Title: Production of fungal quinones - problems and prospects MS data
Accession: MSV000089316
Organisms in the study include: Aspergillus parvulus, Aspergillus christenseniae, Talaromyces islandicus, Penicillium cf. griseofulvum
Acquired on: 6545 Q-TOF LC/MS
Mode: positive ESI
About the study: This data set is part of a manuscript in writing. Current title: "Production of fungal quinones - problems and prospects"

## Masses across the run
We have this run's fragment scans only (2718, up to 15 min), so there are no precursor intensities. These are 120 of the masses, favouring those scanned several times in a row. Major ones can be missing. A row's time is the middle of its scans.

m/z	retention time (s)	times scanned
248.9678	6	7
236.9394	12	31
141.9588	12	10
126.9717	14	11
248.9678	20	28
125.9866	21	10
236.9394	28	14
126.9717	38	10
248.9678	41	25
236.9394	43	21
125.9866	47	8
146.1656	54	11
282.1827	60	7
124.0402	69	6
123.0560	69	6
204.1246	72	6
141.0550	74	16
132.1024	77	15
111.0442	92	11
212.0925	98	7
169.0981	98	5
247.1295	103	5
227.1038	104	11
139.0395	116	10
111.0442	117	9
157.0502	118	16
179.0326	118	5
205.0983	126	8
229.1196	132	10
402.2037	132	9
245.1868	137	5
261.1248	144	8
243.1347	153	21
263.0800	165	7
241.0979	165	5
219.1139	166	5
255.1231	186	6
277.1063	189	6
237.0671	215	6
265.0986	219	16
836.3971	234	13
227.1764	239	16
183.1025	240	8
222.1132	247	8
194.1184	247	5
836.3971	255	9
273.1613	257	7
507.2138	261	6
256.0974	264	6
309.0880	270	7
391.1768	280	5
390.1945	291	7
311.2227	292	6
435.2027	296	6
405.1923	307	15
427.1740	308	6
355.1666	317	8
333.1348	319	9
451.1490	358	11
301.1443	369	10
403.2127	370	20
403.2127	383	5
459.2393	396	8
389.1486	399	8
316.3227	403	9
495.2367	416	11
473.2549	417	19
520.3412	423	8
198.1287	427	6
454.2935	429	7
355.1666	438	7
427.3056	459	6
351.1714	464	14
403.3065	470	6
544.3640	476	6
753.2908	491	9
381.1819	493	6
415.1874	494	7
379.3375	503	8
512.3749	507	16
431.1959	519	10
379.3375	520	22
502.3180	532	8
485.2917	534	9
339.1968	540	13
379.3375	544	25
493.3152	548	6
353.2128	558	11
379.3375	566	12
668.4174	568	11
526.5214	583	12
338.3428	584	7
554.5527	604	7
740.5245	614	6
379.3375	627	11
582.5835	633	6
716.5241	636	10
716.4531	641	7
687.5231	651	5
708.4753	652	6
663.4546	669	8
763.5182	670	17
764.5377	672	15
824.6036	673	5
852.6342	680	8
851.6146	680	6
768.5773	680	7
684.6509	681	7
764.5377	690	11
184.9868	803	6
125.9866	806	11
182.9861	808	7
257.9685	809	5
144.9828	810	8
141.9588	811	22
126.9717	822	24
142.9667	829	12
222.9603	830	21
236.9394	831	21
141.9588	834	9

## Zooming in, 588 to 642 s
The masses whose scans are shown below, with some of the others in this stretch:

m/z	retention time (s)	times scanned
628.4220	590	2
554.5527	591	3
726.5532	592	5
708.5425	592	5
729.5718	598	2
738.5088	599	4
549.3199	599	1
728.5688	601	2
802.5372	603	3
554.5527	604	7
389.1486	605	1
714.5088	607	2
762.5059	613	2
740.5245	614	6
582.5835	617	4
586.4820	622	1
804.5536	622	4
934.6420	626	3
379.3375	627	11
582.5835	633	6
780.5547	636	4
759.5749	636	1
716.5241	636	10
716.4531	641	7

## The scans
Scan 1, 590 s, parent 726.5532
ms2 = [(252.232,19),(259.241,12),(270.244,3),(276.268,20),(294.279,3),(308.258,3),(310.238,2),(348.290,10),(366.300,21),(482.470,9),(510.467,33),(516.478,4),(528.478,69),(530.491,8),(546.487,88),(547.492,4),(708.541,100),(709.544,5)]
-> Neutral losses: C6H12O6 to 546.487. Likely the lipid HexCer 35:3;O3 (C41H75NO9, [M+H]+).

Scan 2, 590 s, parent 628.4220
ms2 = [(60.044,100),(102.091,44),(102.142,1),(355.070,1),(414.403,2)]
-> Fragments with one fitting formula: 60.044 C2H6NO+. Candidate ion formulas, none certain: C37H58NO7+, score 0.14. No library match.

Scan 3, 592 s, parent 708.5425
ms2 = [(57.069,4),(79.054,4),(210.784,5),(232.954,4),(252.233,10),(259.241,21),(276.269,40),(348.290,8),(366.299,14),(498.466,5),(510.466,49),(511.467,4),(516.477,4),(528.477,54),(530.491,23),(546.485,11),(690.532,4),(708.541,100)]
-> Elutes with scan 1, and together they fit one molecule, C41H75NO9, as [M+H]+ there and [M+H-H2O]+ here. Going by this scan only: Neutral losses: C6H10O5 to 546.485, C6H12O6 to 528.477. Tentatively the lipid HexCer 35:4;O2 (C41H73NO8, [M+H]+).

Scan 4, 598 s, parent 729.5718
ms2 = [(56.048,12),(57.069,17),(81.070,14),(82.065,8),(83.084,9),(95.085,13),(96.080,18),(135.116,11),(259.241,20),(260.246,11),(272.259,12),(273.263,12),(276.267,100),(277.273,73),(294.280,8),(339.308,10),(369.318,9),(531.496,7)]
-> Likely the lipid HexCer 35:2;O3 (C41H77NO9, [M+H]+). The selected precursor is its M+1 isotope peak.

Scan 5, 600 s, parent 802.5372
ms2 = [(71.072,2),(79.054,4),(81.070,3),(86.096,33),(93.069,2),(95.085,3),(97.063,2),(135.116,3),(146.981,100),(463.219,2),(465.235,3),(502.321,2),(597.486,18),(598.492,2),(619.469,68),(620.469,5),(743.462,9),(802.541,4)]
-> Ion formula probably C44H78NNaO8P+. Class: Glycerophospholipids.

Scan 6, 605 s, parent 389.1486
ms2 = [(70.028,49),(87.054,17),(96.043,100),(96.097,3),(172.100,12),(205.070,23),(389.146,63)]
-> C21H22N2NaO4+; most likely C21H22N2O4 as [M+Na]+. No structure assigned. This ion alone may not settle the call.

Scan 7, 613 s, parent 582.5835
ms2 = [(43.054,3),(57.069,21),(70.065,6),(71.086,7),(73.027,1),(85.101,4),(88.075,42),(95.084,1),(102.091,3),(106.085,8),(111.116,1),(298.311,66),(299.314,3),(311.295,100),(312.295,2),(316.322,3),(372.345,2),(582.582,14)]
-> The ion is C37H76NO3+.

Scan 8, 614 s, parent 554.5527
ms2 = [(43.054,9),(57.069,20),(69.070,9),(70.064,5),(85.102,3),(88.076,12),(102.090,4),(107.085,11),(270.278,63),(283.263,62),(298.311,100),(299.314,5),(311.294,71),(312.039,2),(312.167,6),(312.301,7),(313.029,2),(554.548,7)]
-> Fragment formulas: 311.294 C20H39O2+, 298.311 C19H40NO+, 283.263 C18H35O2+, 270.278 C17H36NO+. The ion is C35H72NO3+.

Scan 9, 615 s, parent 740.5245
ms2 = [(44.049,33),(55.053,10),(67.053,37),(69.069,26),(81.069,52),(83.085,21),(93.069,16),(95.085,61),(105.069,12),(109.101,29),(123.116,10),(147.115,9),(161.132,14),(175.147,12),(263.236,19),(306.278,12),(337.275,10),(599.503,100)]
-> Assigned product ions: 599.503 C39H67O4+, 109.101 C8H13+, 95.085 C7H11+, 81.069 C6H9+, 67.053 C5H7+, 44.049 C2H6N+. Level 3: PE 36:4 | C41H74NO8P | [M+H]+. Sum composition; the individual chains are not resolved.

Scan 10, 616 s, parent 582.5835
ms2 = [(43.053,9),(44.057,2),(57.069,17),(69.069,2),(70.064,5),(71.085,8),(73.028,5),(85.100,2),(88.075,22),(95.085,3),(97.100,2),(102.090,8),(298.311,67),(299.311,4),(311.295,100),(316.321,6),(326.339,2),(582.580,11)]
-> The ion is C37H76NO3+.

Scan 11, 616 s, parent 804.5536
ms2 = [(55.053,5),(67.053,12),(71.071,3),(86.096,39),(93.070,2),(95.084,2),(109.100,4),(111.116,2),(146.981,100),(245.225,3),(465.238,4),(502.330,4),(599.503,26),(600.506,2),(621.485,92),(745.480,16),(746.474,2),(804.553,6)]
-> Assigned ions: 745.480 C41H71NaO8P+, 599.503 C39H67O4+, 146.981 C2H5NaO4P+, 86.096 C5H12N+. C44H80NNaO8P+; most likely C44H80NO8P as [M+Na]+. No structure assigned. Class: Glycerophospholipids.

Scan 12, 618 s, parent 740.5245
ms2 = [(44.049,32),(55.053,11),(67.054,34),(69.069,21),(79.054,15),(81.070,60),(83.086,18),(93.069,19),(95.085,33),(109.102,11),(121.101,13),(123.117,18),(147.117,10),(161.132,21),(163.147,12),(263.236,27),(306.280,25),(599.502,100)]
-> Assigned ions: 599.502 C39H67O4+, 263.236 C18H31O+, 95.085 C7H11+, 81.070 C6H9+, 67.054 C5H7+, 44.049 C2H6N+. PE 36:4, C41H74NO8P, [M+H]+; phosphatidylethanolamine by its class-specific fragments.

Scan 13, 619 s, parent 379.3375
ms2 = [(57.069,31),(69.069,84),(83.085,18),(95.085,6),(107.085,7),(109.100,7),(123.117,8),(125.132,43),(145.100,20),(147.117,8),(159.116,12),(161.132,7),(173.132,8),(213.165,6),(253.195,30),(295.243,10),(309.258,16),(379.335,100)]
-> Peaks explained: 125.132 C9H17+, 69.069 C5H9+, 57.069 C4H9+. Likely Ergosterol, CC(C)C(C)C=CC(C)C1CCC2C3=CC=C4CC(O)CCC4(C)C3CCC21C (C28H44O, [M+H-H2O]+). Class: Steroids and steroid derivatives.
Chance of each structure for C28H44O [M+H-H2O]+:
- 0.70 Ergosterol, CC(C)C(C)C=CC(C)C1CCC2C3=CC=C4CC(O)CCC4(C)C3CCC21C
- 0.30 none of these

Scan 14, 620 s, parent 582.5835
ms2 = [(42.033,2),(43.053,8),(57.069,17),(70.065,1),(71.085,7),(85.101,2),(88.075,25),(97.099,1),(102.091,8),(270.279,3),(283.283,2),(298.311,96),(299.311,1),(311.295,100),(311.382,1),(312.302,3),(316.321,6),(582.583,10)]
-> Fragments: 311.295 C20H39O2+, 298.311 C19H40NO+. The ion is C37H76NO3+.

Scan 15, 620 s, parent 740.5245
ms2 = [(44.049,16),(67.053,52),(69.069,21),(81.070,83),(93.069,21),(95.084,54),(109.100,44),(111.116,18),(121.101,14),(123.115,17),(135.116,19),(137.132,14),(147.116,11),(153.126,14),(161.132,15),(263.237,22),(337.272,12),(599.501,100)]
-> [M+H]+ of PE 36:4, C41H74NO8P (rule-based lipid annotation).

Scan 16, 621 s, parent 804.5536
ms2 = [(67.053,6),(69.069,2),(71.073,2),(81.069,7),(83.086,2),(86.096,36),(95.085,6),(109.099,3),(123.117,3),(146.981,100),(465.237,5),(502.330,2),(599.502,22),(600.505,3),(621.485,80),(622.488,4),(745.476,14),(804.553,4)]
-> C44H80NNaO8P+; most likely C44H80NO8P as [M+Na]+. No structure assigned. Class: Glycerophospholipids.

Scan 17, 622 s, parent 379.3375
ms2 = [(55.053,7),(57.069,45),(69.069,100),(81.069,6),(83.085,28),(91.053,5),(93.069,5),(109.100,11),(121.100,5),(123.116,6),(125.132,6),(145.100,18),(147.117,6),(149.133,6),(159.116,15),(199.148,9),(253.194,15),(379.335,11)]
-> The ion is C28H43+. Class: Steroids and steroid derivatives.
Chance of each structure:
- 0.26 Ergosterol, CC(C)C(C)C=CC(C)C1CCC2C3=CC=C4CC(O)CCC4(C)C3CCC21C as [M+H-H2O]+
- 0.08 CC(C)C(C)C=CC(C)C1CCC2C3C(O)C=C4CC(O)CCC4(C)C3CCC12C as [M+H-2H2O]+
- 0.04 CC1=C(C=CC2=CCCC3(C)C2CCC3C(C)C=CC(C)C(C)C)CC(O)CC1 as [M+H-H2O]+
- 0.03 ergosta-7,22-diene-3beta,6beta-diol, CC(C)C(C)C=CC(C)C1CCC2C3=CC(O)C4CC(O)CCC4(C)C3CCC21C as [M+H-2H2O]+
- 0.59 none of these

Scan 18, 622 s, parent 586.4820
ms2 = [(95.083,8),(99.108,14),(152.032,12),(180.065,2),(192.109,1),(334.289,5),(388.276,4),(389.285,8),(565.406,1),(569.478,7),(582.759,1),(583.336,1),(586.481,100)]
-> Ion formula probably C35H65NNaO4+. This ion alone may not settle the call.

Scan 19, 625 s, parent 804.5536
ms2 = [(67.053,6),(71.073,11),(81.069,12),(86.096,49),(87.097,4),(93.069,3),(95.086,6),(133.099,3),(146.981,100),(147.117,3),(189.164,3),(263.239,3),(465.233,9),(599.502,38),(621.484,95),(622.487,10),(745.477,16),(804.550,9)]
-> C44H80NNaO8P+; most likely C44H80NO8P as [M+Na]+. No structure assigned. Class: Glycerophospholipids.

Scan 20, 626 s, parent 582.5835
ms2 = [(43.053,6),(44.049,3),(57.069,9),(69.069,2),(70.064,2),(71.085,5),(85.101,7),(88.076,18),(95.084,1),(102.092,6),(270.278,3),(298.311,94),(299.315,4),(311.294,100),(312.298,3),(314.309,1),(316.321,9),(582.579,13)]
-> Assigned product ions: 316.321 C19H42NO2+, 311.294 C20H39O2+, 298.311 C19H40NO+, 57.069 C4H9+. The ion is C37H76NO3+.

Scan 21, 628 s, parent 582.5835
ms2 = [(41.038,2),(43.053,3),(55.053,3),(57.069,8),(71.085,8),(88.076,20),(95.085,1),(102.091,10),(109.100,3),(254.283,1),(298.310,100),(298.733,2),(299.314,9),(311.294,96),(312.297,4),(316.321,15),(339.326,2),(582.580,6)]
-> The ion is C37H76NO3+.

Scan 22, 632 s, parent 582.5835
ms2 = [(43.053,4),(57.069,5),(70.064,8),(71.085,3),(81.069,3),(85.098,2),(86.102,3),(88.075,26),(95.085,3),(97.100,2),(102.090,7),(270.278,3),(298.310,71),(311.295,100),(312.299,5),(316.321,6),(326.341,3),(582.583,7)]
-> Peaks explained: 311.295 C20H39O2+, 298.310 C19H40NO+. The ion is C37H76NO3+.

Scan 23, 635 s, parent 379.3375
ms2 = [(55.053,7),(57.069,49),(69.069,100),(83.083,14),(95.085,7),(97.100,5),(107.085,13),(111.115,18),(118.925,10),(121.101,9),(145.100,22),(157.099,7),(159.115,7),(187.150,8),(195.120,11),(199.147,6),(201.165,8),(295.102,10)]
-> The ion is C28H43+. Class: Steroids and steroid derivatives.

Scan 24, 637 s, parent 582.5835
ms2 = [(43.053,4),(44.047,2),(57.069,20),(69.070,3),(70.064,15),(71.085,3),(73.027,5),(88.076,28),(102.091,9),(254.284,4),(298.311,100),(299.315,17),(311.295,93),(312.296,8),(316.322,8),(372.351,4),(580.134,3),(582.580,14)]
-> Fragment formulas: 316.322 C19H42NO2+, 311.295 C20H39O2+, 298.311 C19H40NO+, 57.069 C4H9+. The ion is C37H76NO3+.

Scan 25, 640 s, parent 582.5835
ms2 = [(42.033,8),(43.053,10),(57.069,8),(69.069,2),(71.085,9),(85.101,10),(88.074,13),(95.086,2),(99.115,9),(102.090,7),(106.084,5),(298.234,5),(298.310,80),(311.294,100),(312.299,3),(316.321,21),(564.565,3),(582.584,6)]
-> Peaks explained: 316.321 C19H42NO2+, 311.294 C20H39O2+, 298.310 C19H40NO+. The ion is C37H76NO3+.

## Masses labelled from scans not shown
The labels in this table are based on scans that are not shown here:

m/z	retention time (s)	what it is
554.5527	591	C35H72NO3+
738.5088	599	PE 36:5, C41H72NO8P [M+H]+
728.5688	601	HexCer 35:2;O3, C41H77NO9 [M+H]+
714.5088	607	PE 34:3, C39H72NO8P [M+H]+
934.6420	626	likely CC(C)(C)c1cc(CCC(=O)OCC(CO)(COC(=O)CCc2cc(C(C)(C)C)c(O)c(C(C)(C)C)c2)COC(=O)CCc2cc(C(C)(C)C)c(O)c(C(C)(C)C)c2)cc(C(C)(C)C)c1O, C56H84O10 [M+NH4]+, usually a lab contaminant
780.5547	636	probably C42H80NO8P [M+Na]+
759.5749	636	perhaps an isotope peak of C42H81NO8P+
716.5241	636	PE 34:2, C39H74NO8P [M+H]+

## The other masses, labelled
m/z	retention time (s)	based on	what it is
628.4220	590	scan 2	not assigned
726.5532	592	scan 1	likely HexCer 35:3;O3, C41H75NO9 [M+H]+
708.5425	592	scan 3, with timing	tentatively HexCer 35:4;O2, C41H73NO8 [M+H]+, though it may just be [M+H-H2O]+ of the molecule that gives 726.5532 (likely HexCer 35:3;O3)
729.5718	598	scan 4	perhaps an isotope peak of C41H78NO9+
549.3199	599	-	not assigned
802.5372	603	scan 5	tentatively C44H78NNaO8P+
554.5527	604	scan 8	C35H72NO3+
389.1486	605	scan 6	probably C21H22N2O4 [M+Na]+
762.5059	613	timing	probably [M+Na]+ of the molecule that gives 740.5245 (PE 36:4)
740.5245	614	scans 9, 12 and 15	PE 36:4, C41H74NO8P [M+H]+
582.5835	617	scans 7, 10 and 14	C37H76NO3+
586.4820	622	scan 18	tentatively C35H65NNaO4+
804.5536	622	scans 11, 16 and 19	probably C44H80NO8P [M+Na]+
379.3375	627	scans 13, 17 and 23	likely Ergosterol, C28H44O [M+H-H2O]+
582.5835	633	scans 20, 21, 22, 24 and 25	C37H76NO3+
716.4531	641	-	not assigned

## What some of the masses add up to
- At 614 s, 2 masses probably come from one molecule, PE 36:4 (C41H74NO8P): 740.5245 [M+H]+ and 762.5059 [M+Na]+.